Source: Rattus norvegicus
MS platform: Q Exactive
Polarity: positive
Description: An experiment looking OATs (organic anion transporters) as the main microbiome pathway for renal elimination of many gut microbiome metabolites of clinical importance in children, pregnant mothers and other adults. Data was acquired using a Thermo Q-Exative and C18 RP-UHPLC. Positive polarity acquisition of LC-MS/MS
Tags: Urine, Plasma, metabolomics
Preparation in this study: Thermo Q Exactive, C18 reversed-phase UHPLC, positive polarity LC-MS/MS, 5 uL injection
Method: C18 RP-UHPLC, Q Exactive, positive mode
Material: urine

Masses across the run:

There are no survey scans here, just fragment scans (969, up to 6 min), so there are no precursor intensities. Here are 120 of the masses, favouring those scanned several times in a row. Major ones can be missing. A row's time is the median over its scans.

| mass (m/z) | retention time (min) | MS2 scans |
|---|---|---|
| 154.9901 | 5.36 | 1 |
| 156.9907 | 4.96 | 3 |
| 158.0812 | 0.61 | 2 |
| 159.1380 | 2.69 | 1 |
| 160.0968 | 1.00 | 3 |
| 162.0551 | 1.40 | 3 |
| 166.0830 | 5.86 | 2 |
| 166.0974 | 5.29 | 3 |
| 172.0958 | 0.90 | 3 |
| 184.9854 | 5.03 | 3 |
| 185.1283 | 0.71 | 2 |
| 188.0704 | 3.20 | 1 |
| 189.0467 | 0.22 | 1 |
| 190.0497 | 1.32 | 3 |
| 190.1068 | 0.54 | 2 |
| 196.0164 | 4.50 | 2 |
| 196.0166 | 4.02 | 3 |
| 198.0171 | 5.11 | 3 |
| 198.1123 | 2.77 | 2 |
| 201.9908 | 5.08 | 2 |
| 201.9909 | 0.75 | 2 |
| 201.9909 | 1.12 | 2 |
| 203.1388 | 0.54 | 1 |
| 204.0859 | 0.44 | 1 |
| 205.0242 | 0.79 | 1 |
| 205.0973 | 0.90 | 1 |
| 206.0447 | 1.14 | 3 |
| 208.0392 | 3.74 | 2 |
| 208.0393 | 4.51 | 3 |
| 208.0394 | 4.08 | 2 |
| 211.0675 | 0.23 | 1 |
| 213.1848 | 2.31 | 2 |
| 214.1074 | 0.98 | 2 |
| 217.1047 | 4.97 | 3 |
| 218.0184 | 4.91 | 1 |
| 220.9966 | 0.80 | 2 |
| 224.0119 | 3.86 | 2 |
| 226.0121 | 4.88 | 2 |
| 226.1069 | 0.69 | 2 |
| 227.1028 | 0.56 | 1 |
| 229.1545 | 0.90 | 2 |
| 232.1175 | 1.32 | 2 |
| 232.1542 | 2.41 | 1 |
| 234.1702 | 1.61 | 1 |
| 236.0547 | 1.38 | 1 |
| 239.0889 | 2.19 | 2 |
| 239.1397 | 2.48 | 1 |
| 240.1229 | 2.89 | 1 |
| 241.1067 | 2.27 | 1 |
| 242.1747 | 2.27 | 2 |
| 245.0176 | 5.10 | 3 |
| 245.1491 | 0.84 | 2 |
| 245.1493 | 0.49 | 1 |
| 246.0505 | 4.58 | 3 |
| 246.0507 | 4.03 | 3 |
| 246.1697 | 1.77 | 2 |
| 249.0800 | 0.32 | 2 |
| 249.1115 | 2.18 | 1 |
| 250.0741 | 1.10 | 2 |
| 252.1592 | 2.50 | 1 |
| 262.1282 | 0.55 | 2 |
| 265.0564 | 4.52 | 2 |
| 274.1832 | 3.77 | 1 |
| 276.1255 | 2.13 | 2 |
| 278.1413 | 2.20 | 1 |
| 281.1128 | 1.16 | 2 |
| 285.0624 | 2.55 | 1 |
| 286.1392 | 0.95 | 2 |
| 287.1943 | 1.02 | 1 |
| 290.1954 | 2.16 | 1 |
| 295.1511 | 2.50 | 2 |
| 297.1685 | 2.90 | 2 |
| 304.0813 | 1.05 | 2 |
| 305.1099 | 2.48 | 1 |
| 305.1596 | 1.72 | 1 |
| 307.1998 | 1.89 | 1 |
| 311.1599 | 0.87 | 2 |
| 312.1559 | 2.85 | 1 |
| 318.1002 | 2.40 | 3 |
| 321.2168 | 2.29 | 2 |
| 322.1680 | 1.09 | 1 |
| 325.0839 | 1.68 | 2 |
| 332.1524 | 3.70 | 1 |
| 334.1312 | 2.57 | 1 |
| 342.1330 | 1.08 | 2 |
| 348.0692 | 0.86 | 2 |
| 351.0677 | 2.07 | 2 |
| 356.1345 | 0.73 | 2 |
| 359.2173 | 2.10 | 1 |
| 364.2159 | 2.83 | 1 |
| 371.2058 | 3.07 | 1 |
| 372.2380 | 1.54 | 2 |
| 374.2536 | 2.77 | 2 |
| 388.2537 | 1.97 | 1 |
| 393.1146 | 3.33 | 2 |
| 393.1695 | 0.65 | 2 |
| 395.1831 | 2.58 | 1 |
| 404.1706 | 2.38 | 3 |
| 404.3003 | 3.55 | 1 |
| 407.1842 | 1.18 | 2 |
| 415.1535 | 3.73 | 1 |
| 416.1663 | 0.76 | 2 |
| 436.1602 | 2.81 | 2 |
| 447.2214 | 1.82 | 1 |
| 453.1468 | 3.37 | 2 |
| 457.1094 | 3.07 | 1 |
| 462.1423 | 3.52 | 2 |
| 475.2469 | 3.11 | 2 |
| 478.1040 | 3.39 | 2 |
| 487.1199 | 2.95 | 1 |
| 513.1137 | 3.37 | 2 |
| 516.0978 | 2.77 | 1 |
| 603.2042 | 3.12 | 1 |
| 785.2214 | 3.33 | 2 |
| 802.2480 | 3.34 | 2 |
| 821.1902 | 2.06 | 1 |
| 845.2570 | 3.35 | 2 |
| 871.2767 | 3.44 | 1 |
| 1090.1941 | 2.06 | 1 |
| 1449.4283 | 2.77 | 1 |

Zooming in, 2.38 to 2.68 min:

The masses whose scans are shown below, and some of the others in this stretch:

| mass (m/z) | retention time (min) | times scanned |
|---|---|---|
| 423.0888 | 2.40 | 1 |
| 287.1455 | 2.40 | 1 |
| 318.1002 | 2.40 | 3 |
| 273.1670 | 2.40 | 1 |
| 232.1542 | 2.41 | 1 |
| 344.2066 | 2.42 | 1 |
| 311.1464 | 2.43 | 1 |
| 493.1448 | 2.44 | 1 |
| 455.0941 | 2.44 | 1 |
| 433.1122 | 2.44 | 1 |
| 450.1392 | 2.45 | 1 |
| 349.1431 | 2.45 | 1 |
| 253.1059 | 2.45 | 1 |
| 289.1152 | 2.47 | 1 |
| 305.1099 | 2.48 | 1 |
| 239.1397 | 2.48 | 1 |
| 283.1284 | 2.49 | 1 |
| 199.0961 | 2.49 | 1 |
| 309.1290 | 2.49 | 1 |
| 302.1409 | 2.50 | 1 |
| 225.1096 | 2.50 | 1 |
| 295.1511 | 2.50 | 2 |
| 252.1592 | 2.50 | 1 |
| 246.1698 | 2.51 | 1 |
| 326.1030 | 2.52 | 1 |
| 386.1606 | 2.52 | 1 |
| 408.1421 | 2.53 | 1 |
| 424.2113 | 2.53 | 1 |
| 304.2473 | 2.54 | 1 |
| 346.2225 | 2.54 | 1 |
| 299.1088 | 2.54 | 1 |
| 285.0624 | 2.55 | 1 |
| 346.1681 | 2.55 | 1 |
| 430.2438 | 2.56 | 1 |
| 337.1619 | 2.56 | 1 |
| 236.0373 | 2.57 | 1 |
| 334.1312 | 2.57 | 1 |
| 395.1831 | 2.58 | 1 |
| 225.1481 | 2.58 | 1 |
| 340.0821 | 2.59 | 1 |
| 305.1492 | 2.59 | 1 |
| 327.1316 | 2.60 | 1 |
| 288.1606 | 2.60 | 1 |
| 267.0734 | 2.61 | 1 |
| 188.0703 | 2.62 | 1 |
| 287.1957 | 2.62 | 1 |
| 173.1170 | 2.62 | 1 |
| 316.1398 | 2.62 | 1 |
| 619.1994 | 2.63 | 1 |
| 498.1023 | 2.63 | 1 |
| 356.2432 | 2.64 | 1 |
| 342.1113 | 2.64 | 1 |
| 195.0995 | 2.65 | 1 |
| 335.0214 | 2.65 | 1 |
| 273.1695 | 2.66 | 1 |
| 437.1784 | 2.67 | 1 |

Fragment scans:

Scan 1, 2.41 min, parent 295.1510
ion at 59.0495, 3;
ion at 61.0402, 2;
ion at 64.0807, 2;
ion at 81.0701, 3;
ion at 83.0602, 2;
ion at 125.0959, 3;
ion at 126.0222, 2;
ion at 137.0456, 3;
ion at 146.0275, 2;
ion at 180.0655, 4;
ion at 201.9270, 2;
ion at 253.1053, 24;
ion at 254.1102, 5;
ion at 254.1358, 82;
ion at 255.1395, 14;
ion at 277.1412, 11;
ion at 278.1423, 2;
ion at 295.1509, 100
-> Ion formula C14H24NaO5+; adduct and structure open. This ion alone may not settle the call.

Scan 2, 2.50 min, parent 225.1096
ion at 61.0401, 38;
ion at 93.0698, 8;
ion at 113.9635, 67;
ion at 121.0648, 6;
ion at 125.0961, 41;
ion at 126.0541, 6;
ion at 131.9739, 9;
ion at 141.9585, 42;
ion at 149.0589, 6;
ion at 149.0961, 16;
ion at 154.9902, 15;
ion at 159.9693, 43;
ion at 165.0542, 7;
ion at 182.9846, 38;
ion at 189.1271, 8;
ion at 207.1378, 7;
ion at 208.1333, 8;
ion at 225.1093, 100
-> Ion formula probably C10H18NaO4+. The call may need more than this one scan. Some main peaks are unassigned, so the spectrum may be mixed.

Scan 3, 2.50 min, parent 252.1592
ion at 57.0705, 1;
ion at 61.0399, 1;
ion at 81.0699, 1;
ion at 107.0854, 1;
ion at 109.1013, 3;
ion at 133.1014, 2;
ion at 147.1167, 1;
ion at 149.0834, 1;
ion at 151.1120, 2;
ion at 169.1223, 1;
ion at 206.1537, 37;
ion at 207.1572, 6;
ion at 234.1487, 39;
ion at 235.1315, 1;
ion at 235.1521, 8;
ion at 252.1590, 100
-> Likely formula C14H21NO3 ([M+H]+, ion C14H22NO3+).
Peak formulas, by exact mass:
252.1590 C14H22NO3+ precursor
234.1487 C14H20NO2+ (H2O lost)
206.1537 C13H20NO+ (CH2O2 lost)
151.1120 C10H15O+
133.1014 C10H13+
109.1013 C8H13+
Ranked candidates for C14H21NO3 [M+H]+:
CC(C)CC(NCCc1ccc(O)cc1)C(=O)O, p=0.10
8-(5-hydroxy-6-methyl-2-pyridinyl)octanoic acid, Cc1nc(CCCCCCCC(=O)O)ccc1O, p=0.06
2-[(2-hydroxy-2-phenylethyl)amino]-4-methylpentanoic acid, CC(C)CC(NCC(O)c1ccccc1)C(=O)O, p=0.05
not listed, p=0.79

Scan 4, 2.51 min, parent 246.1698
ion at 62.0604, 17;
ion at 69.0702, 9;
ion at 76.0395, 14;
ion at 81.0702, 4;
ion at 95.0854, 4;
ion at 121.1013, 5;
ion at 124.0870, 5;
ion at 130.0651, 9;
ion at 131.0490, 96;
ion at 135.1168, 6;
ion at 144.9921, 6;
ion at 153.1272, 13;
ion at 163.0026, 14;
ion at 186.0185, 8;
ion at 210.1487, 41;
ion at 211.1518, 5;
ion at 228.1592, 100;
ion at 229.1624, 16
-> Ion formula C12H24NO4+; adduct and structure open.
Peak formulas, by exact mass:
228.1592 C12H22NO3+ (H2O lost)
210.1487 C12H20NO2+ (2 H2O lost)
153.1272 C10H17O+ (C2H7NO3 lost)
135.1168 C10H15+
131.0490 C9H7O+
130.0651 C9H8N+
121.1013 C9H13+
95.0854 C7H11+
81.0702 C6H9+
76.0395 C2H6NO2+
69.0702 C5H9+
62.0604 C2H8NO+

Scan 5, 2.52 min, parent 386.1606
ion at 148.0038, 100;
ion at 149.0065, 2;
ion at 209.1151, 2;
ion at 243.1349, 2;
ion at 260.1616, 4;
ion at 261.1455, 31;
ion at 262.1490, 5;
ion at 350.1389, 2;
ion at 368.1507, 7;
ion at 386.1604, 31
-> Likely formula C16H29NO6S ([M+Na]+, ion C16H29NNaO6S+).
Peak formulas, by exact mass:
386.1604 C16H29NNaO6S+ precursor
368.1507 C16H27NNaO5S+ (H2O lost)
261.1455 C14H22NaO3+

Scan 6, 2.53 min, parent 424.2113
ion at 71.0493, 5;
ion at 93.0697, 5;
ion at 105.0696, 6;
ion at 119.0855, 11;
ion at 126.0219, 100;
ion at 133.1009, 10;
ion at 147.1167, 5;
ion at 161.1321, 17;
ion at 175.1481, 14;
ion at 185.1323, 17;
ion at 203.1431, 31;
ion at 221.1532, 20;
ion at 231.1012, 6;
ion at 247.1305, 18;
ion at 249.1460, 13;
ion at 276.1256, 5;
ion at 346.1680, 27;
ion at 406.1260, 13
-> By mass alone: 161.1321 C12H17+, 147.1167 C11H15+, 133.1009 C10H13+, 119.0855 C9H11+, 105.0696 C8H9+, 93.0697 C7H9+, 71.0493 C4H7O+.

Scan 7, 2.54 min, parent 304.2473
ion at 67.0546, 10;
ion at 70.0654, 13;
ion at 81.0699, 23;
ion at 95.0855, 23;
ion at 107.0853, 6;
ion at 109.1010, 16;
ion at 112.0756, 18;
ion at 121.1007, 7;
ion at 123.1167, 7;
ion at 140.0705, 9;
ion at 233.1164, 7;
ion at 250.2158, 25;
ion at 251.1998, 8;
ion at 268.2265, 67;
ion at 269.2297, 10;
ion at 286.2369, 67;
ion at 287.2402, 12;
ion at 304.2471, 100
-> Likely formula C16H33NO4 ([M+H]+, ion C16H34NO4+).
Peak formulas, by exact mass:
304.2471 C16H34NO4+ precursor
286.2369 C16H32NO3+ (H2O lost)
268.2265 C16H30NO2+ (2 H2O lost)
251.1998 C16H27O2+ (2 H2O + NH3 lost)
250.2158 C16H28NO+ (3 H2O lost)
140.0705 C7H10NO2+
123.1167 C9H15+
121.1007 C9H13+
112.0756 C6H10NO+
109.1010 C8H13+
107.0853 C8H11+
95.0855 C7H11+
81.0699 C6H9+
70.0654 C4H8N+
67.0546 C5H7+

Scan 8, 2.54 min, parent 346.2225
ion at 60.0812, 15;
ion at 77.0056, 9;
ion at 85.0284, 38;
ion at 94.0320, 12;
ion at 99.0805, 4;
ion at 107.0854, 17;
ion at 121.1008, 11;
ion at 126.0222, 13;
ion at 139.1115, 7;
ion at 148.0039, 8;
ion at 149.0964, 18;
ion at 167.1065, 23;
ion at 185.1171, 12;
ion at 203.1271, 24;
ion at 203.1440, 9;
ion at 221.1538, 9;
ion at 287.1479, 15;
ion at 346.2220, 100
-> Level 3: CAR 10:1;O2 | C17H31NO6 | [M+H]+.
Peak formulas, by exact mass:
346.2220 C17H32NO6+ precursor
287.1479 C14H23O6+ (C3H9N lost)
221.1538 C14H21O2+
203.1440 C14H19O+
203.1271 C10H19O4+
185.1171 C10H17O3+
167.1065 C10H15O2+
149.0964 C10H13O+
139.1115 C9H15O+
121.1008 C9H13+
107.0854 C8H11+
99.0805 C6H11O+
85.0284 C4H5O2+
60.0812 C3H10N+

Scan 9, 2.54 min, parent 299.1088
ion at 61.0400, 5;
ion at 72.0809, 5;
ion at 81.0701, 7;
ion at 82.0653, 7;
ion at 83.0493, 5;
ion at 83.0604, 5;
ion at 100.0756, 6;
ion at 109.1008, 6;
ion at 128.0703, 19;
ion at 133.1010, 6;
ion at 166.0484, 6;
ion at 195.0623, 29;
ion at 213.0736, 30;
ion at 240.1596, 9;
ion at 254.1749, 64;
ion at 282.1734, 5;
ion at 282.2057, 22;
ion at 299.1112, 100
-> By mass alone: 133.1010 C10H13+, 109.1008 C8H13+, 83.0604 C4H7N2+, 83.0493 C5H7O+, 82.0653 C5H8N+, 81.0701 C6H9+, 72.0809 C4H10N+.

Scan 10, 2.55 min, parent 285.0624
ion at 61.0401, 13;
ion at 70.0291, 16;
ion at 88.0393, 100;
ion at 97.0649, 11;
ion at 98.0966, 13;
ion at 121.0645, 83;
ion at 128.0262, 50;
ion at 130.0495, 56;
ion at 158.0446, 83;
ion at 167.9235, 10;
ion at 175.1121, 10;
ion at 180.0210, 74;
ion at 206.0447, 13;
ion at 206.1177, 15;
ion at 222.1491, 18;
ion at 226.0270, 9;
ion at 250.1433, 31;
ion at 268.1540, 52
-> Likely formula C12H13ClN2O4 ([M+H]+, ion C12H14ClN2O4+).
Peak formulas, by exact mass:
226.0270 C10H9ClNO3+ (C2H5NO lost)
206.0447 C10H8NO4+ (C2H6ClN lost)
180.0210 C9H7ClNO+
158.0446 C6H8NO4+
130.0495 C5H8NO3+
128.0262 C6H7ClN+
121.0645 C8H9O+
98.0966 C6H12N+
97.0649 C6H9O+
88.0393 C3H6NO2+
70.0291 C3H4NO+
Ranked candidates for C12H13ClN2O4 [M+H]+:
2-acetamido-4-(2-amino-5-chlorophenyl)-4-oxobutanoic acid, CC(=O)NC(CC(=O)c1cc(Cl)ccc1N)C(=O)O, p=0.20
2-acetamido-4-(2-amino-4-chlorophenyl)-4-oxobutanoic acid, CC(=O)NC(CC(=O)c1ccc(Cl)cc1N)C(=O)O, p=0.10
CC(=O)NC(CC(=O)c1cccc(Cl)c1N)C(=O)O (in silico), p=0.05
not listed, p=0.65

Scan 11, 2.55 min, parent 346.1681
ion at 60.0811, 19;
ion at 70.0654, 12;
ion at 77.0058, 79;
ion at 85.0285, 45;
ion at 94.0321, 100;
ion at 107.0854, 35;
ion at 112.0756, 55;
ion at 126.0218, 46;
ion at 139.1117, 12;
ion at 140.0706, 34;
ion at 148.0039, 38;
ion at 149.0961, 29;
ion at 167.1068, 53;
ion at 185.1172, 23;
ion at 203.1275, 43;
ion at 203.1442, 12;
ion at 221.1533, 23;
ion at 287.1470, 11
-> Ion formula probably C16H28NO5S+. This ion alone may not settle the call.
Peak formulas, by exact mass:
221.1533 C14H21O2+
203.1442 C14H19O+
203.1275 C10H19O4+
185.1172 C10H17O3+
167.1068 C10H15O2+
149.0961 C10H13O+
140.0706 C7H10NO2+
139.1117 C9H15O+
126.0218 C2H8NO3S+
112.0756 C6H10NO+
107.0854 C8H11+
94.0321 C2H8NOS+
85.0285 C4H5O2+
77.0058 C2H5OS+
70.0654 C4H8N+
60.0811 C3H10N+

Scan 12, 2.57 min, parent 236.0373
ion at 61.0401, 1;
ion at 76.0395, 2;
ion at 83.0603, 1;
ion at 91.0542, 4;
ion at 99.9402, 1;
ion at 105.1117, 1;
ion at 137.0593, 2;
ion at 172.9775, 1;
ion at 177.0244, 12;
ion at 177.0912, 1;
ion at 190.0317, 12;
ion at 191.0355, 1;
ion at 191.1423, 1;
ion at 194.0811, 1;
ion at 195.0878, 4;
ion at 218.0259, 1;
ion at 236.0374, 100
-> Likely formula C11H9NO3S ([M+H]+, ion C11H10NO3S+).
Peak formulas, by exact mass:
236.0374 C11H10NO3S+ precursor
218.0259 C11H8NO2S+ (H2O lost)
190.0317 C10H8NOS+ (CH2O2 lost)
177.0244 C9H7NOS+•
137.0593 C8H9O2+ (C3HNOS lost)
91.0542 C7H7+
Ranked candidates for C11H9NO3S [M+H]+:
O=C(O)CSc1cc(O)cc2cccnc12 (in silico), p=0.14
O=C(O)CSc1c(O)ccc2cccnc12 (in silico), p=0.05
not listed, p=0.81

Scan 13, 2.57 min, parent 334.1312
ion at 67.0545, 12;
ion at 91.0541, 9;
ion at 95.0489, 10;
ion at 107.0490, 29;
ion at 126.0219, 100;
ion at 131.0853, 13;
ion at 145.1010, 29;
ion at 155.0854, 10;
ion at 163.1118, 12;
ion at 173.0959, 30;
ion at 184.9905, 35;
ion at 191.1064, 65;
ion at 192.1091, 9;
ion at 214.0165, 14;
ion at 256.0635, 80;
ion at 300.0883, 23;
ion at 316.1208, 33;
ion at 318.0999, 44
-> Likely formula C14H23NO6S ([M+H]+, ion C14H24NO6S+).
Peak formulas, by exact mass:
318.0999 C13H20NO6S+ (CH4 lost)
316.1208 C14H22NO5S+ (H2O lost)
300.0883 C13H18NO5S+
256.0635 C11H14NO4S+
191.1064 C12H15O2+
173.0959 C12H13O+
163.1118 C11H15O+
155.0854 C12H11+
145.1010 C11H13+
131.0853 C10H11+
126.0219 C2H8NO3S+
107.0490 C7H7O+
95.0489 C6H7O+
91.0541 C7H7+
67.0545 C5H7+

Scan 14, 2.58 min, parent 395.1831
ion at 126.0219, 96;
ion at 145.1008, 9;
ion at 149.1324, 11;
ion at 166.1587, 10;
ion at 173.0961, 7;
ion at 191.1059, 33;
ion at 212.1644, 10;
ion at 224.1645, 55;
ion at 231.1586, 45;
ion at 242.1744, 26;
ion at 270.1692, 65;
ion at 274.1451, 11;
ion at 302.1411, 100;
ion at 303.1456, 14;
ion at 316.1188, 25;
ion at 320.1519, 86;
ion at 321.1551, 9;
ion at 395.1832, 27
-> Neutral losses: C2H5NO2 to 320.1519. By mass alone: 166.1587 C11H20N+, 149.1324 C11H17+, 145.1008 C11H13+.

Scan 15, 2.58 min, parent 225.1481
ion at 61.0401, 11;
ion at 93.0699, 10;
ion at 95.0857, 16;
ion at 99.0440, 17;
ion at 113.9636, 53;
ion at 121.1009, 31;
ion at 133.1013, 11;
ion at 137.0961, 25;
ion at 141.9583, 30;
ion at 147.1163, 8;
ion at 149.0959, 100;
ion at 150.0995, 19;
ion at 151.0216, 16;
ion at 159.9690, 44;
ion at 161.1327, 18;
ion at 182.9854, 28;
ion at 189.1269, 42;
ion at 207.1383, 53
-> Likely formula C13H20O3 ([M+H]+, ion C13H21O3+).
Peak formulas, by exact mass:
207.1383 C13H19O2+ (H2O lost)
189.1269 C13H17O+ (2 H2O lost)
161.1327 C12H17+ (CH2O2 + H2O lost)
149.0959 C10H13O+ (C3H8O2 lost)
147.1163 C11H15+ (C2H6O3 lost)
137.0961 C9H13O+ (C4H8O2 lost)
133.1013 C10H13+ (C3H8O3 lost)
121.1009 C9H13+
99.0440 C5H7O2+
95.0857 C7H11+
93.0699 C7H9+

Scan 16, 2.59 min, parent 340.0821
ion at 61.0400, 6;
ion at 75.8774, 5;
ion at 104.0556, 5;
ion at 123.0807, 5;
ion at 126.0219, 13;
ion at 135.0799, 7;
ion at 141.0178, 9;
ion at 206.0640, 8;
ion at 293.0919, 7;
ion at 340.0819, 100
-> Likely formula C13H19NO6S ([M+Na]+, ion C13H19NNaO6S+). Class: Benzene and substituted derivatives. This ion alone may not settle the call.
Peak formulas, by exact mass:
340.0819 C13H19NNaO6S+ precursor
141.0178 C6H5O4+
135.0799 C9H11O+
126.0219 C2H8NO3S+
123.0807 C8H11O+

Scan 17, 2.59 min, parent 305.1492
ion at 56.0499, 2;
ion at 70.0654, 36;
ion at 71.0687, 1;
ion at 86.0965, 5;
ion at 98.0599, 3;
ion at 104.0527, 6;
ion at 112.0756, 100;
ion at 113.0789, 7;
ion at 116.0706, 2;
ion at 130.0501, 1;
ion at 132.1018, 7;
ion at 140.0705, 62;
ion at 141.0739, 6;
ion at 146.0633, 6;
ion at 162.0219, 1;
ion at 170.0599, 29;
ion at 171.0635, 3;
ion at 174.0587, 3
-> Likely formula C16H20N2O4 ([M+H]+, ion C16H21N2O4+). Class: Carboxylic acids and derivatives.
Peak formulas, by exact mass:
170.0599 C11H8NO+
140.0705 C7H10NO2+
132.1018 C6H14NO2+
112.0756 C6H10NO+
86.0965 C5H12N+
70.0654 C4H8N+
Ranked candidates for C16H20N2O4 [M+H]+:
CC(=O)N1CCCC1C(=O)NC(Cc1ccccc1)C(=O)O, p=0.19
CC(=O)NC(Cc1ccccc1)C(=O)N1CCCC1C(=O)O, p=0.05
not listed, p=0.76

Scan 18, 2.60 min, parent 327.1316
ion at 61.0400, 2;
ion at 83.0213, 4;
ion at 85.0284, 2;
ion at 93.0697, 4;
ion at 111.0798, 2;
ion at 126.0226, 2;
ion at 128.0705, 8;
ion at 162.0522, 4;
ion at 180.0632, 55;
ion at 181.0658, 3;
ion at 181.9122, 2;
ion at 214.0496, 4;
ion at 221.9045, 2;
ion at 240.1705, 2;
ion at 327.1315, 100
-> Comes out with scan 17, and the two masses fit one molecule, C16H20N2O4, as [M+H]+ there and [M+Na]+ here. So this ion is probably C16H20N2NaO4+.
Peak formulas, by exact mass:
327.1315 C16H20N2NaO4+ precursor
214.0496 C12H8NO3+
180.0632 C7H11NNaO3+
162.0522 C7H9NNaO2+
128.0705 C6H10NO2+
93.0697 C7H9+
Ranked candidates for C16H20N2O4 [M+Na]+:
CC(=O)N1CCCC1C(=O)NC(Cc1ccccc1)C(=O)O, p=0.24
CC=CC(=O)NC(C)C(=O)NC(Cc1ccccc1)C(=O)O, p=0.07
not listed, p=0.69

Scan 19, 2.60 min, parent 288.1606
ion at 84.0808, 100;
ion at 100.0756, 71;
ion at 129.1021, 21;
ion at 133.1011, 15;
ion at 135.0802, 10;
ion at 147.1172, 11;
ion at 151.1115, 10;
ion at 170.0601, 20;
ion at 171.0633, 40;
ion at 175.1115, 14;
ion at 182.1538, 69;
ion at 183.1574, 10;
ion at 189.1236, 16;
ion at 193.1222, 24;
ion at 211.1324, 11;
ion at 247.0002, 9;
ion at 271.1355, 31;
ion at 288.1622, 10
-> Neutral losses: NH3 to 271.1355. By mass alone: 147.1172 C11H15+, 133.1011 C10H13+, 84.0808 C5H10N+. Often a marker: 84.0808 (lysine or pipecolate immonium); isomers are possible. Ranked ion formulas (unconfirmed): C17H22NO3+ 0.12.

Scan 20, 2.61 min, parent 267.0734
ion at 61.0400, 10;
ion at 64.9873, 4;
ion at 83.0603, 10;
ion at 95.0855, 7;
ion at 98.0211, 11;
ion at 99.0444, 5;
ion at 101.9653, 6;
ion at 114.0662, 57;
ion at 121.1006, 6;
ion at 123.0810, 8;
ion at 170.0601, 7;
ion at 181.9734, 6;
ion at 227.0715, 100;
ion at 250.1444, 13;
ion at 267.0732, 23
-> Ion formula probably C13H12N2NaO3+. The call may need more than this one scan.

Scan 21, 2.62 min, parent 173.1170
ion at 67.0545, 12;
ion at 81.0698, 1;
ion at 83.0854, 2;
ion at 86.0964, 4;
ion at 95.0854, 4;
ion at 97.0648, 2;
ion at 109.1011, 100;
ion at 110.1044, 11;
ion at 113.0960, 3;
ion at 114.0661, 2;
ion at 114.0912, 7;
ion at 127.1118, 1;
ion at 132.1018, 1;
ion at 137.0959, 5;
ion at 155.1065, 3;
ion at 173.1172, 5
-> Ion formula C9H17O3+; adduct and structure open.
Peak formulas, by exact mass:
173.1172 C9H17O3+ precursor
137.0959 C9H13O+ (2 H2O lost)
109.1011 C8H13+ (CH2O2 + H2O lost)
95.0854 C7H11+ (C2H6O3 lost)
67.0545 C5H7+

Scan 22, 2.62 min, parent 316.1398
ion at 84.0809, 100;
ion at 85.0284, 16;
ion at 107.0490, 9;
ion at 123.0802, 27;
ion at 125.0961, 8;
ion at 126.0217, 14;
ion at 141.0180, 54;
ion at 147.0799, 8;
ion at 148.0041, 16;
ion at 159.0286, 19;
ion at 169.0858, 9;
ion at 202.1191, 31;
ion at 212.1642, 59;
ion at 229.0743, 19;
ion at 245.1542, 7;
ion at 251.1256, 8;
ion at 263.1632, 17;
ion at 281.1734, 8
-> Ion formula C14H22NO7+; adduct and structure open. Class: Organooxygen compounds.
Peak formulas, by exact mass:
229.0743 C13H11NO3+•
169.0858 C9H13O3+
159.0286 C6H7O5+
147.0799 C10H11O+
141.0180 C6H5O4+
125.0961 C8H13O+
123.0802 C8H11O+
107.0490 C7H7O+
85.0284 C4H5O2+

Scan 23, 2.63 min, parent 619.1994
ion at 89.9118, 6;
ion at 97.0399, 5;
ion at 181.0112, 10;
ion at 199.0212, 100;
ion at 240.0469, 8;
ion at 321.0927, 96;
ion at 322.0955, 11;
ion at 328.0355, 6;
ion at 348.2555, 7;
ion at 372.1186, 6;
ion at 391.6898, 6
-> Ion formula C28H36NaO14+; adduct and structure open. Class: Organooxygen compounds.
Peak formulas, by exact mass:
199.0212 C6H8NaO6+
181.0112 C6H6NaO5+

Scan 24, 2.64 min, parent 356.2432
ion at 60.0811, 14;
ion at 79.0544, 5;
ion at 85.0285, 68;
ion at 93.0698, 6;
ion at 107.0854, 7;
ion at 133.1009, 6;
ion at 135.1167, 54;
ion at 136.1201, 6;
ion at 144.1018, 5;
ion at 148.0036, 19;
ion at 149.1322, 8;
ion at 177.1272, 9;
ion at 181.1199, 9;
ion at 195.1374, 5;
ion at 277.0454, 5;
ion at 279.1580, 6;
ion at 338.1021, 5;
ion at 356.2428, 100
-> Lipid: CAR 12:2;O (C19H33NO5, [M+H]+).
Peak formulas, by exact mass:
356.2428 C19H34NO5+ precursor
279.1580 C16H23O4+
195.1374 C12H19O2+
177.1272 C12H17O+
149.1322 C11H17+
144.1018 C7H14NO2+
135.1167 C10H15+
133.1009 C10H13+
107.0854 C8H11+
93.0698 C7H9+
85.0285 C4H5O2+
79.0544 C6H7+
60.0811 C3H10N+

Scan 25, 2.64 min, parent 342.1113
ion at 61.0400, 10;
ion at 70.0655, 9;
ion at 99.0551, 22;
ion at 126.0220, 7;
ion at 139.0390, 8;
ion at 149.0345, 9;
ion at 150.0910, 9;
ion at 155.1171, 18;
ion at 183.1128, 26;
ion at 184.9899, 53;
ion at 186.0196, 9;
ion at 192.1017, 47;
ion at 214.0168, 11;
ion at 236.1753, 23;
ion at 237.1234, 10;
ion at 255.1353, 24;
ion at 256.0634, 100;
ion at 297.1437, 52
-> By mass alone: 139.0390 C7H7O3+, 99.0551 C4H7N2O+, 70.0655 C4H8N+.

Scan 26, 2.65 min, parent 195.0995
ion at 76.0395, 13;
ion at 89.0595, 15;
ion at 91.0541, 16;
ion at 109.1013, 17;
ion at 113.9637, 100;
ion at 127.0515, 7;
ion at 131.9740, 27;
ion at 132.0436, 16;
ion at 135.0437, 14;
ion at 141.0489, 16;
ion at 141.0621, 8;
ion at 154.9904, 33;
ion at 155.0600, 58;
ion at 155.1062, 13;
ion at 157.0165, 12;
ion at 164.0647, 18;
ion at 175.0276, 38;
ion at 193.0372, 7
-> Ion formula C9H16NaO3+; adduct and structure open. This ion alone may not settle the call. Some main peaks are unassigned, so the spectrum may be mixed.

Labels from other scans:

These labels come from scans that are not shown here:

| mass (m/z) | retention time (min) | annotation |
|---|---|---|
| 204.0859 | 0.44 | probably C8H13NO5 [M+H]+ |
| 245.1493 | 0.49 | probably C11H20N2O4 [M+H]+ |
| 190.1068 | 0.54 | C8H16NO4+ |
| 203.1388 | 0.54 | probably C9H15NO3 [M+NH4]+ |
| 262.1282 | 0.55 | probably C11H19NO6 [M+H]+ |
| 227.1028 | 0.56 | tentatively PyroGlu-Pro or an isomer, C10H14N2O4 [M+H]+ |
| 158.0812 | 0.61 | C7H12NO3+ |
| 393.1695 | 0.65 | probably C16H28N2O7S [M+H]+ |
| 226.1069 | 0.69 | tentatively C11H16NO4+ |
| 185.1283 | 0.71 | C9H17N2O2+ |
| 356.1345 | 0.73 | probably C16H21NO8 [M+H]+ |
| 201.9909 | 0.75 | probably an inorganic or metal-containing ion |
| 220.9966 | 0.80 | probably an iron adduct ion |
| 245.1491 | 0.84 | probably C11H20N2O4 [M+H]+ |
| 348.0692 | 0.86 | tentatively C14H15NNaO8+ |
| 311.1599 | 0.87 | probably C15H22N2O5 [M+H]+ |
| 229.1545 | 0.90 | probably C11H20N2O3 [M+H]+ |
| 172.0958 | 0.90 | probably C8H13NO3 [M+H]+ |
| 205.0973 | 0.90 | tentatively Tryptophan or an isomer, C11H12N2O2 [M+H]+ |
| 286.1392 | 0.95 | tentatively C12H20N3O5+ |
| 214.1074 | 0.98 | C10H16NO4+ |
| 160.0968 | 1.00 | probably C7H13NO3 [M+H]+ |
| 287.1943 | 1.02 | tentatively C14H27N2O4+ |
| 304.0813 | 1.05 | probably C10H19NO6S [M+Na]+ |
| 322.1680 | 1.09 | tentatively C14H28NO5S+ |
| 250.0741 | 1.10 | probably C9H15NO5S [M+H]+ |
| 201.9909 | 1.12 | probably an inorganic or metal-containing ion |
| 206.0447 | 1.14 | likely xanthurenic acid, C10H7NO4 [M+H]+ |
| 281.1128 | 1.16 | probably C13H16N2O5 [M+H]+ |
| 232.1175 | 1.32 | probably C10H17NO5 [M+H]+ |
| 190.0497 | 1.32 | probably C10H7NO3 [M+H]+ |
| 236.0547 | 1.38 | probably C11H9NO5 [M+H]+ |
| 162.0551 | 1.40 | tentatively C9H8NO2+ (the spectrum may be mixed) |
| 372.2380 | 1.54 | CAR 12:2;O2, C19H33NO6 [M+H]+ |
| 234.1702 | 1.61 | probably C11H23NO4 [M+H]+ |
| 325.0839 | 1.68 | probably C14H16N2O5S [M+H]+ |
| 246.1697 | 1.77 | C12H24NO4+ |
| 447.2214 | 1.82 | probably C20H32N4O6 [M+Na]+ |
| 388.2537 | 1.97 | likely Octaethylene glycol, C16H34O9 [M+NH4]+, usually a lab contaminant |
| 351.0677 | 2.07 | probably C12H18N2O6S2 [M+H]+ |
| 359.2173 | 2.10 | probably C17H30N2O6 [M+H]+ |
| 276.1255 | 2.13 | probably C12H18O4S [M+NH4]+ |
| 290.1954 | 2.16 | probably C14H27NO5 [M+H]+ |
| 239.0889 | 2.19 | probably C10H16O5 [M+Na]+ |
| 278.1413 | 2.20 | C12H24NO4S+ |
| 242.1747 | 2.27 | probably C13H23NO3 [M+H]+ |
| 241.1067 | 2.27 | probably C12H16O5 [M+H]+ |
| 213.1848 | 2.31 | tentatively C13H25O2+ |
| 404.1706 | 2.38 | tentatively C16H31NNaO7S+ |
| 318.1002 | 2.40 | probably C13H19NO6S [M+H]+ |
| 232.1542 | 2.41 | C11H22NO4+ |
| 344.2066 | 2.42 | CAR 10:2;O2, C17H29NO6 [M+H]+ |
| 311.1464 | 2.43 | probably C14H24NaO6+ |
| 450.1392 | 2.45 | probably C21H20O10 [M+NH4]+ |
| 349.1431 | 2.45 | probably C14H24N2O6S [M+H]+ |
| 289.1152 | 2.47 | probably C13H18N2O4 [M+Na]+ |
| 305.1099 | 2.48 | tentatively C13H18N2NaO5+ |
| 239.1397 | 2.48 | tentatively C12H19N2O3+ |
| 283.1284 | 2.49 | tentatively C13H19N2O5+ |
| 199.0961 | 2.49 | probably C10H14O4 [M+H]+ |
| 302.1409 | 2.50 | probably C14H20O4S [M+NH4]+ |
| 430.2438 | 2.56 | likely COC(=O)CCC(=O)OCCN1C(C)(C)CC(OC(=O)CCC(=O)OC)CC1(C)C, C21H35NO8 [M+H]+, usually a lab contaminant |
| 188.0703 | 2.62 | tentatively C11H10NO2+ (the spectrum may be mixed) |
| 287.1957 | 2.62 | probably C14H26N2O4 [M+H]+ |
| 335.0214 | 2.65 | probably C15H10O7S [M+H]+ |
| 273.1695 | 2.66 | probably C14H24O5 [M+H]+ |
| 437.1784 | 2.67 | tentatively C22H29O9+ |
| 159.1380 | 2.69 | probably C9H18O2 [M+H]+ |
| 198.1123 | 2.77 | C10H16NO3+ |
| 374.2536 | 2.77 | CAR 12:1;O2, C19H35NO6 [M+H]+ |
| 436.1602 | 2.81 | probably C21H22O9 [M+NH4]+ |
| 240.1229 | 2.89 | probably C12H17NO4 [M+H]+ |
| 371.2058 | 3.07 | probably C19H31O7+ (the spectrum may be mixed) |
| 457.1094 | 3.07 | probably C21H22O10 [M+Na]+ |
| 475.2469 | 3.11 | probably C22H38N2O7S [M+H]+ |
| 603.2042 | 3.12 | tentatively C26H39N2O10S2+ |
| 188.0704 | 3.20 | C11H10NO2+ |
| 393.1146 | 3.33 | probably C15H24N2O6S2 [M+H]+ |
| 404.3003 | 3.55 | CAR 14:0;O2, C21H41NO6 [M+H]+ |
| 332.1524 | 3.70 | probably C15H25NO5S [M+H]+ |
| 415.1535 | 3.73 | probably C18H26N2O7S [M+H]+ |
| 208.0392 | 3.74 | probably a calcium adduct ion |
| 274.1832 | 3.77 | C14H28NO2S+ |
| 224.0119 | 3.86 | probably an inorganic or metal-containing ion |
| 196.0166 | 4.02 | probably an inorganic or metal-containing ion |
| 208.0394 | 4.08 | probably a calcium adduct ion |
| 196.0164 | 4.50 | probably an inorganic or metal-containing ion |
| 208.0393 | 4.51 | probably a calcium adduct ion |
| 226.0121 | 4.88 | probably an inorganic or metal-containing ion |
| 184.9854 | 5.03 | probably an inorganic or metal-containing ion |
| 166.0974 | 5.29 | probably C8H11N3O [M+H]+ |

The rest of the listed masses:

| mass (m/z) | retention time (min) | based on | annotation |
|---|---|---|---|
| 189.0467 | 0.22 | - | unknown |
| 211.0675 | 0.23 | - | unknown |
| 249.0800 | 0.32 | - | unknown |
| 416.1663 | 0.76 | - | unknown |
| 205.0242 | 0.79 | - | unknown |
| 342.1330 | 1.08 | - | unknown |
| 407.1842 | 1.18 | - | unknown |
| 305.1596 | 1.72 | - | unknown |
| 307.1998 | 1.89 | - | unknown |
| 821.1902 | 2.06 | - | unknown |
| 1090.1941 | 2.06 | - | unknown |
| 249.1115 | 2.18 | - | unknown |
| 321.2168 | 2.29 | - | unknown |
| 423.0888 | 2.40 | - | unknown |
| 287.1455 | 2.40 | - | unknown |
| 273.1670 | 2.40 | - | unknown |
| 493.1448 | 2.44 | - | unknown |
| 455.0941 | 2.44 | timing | probably [M+Na]+ of the molecule that gives 450.1392 (C21H20O10) |
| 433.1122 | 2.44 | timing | probably [M+H]+ of the molecule that gives 450.1392 (C21H20O10) |
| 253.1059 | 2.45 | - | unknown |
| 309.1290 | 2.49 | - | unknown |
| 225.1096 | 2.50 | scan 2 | tentatively C10H18NaO4+ (the spectrum may be mixed) |
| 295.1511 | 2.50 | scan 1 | probably C14H24NaO5+ |
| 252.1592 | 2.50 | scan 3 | probably C14H21NO3 [M+H]+ |
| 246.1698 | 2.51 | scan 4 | C12H24NO4+ |
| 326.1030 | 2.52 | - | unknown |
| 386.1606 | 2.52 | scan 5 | probably C16H29NO6S [M+Na]+ |
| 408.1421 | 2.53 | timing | probably [M+2Na-H]+ of the molecule that gives 386.1606 (C16H29NO6S) |
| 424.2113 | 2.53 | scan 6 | unknown |
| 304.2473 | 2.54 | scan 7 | probably C16H33NO4 [M+H]+ |
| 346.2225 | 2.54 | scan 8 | CAR 10:1;O2, C17H31NO6 [M+H]+ |
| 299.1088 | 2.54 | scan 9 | unknown |
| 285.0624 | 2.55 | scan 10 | probably C12H13ClN2O4 [M+H]+ |
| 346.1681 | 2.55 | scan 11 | tentatively C16H28NO5S+ |
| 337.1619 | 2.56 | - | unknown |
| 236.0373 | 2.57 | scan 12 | probably C11H9NO3S [M+H]+ |
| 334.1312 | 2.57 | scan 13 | probably C14H23NO6S [M+H]+ |
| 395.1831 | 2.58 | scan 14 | unknown |
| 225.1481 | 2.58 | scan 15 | probably C13H20O3 [M+H]+ |
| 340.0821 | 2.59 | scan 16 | probably C13H19NO6S [M+Na]+ |
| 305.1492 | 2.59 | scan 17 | probably C16H20N2O4 [M+H]+ |
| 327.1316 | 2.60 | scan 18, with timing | probably [M+Na]+ of the molecule that gives 305.1492 (C16H20N2O4) |
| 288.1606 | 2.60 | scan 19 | unknown |
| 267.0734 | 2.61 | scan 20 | tentatively C13H12N2NaO3+ |
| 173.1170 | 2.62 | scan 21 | C9H17O3+ |
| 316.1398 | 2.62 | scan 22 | C14H22NO7+ |
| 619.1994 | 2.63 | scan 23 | C28H36NaO14+ |
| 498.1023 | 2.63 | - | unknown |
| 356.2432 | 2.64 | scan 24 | CAR 12:2;O, C19H33NO5 [M+H]+ |
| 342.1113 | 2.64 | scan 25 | unknown |
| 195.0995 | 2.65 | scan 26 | probably C9H16NaO3+ (the spectrum may be mixed) |
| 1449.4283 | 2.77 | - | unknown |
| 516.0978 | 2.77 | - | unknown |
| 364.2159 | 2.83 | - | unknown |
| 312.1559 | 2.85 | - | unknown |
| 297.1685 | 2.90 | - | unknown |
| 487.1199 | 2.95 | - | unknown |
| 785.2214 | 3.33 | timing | probably [2M+H]+ of the molecule that gives 393.1146 (C15H24N2O6S2) |
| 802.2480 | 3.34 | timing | probably [2M+NH4]+ of the molecule that gives 393.1146 (C15H24N2O6S2) |
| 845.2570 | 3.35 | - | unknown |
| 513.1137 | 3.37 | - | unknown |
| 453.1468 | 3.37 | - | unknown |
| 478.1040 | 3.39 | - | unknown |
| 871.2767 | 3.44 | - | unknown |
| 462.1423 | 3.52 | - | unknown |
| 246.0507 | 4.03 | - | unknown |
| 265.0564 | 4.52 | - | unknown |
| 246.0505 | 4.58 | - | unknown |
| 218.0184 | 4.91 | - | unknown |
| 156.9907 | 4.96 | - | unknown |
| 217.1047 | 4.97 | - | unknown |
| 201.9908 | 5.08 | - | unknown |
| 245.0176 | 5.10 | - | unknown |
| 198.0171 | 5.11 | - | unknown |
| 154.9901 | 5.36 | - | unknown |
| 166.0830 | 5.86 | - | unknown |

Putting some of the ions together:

- At 2.45 min, 3 masses probably come from one molecule, C21H20O10: 450.1392 [M+NH4]+, 433.1122 [M+H]+ and 455.0941 [M+Na]+.
- At 2.52 min, 2 masses probably come from one molecule, C16H29NO6S: 386.1606 [M+Na]+ and 408.1421 [M+2Na-H]+.
- At 2.59 min, 2 masses probably come from one molecule, C16H20N2O4: 305.1492 [M+H]+ and 327.1316 [M+Na]+.
- At 3.33 min, 3 masses probably come from one molecule, C15H24N2O6S2: 393.1146 [M+H]+, 785.2214 [2M+H]+ and 802.2480 [2M+NH4]+.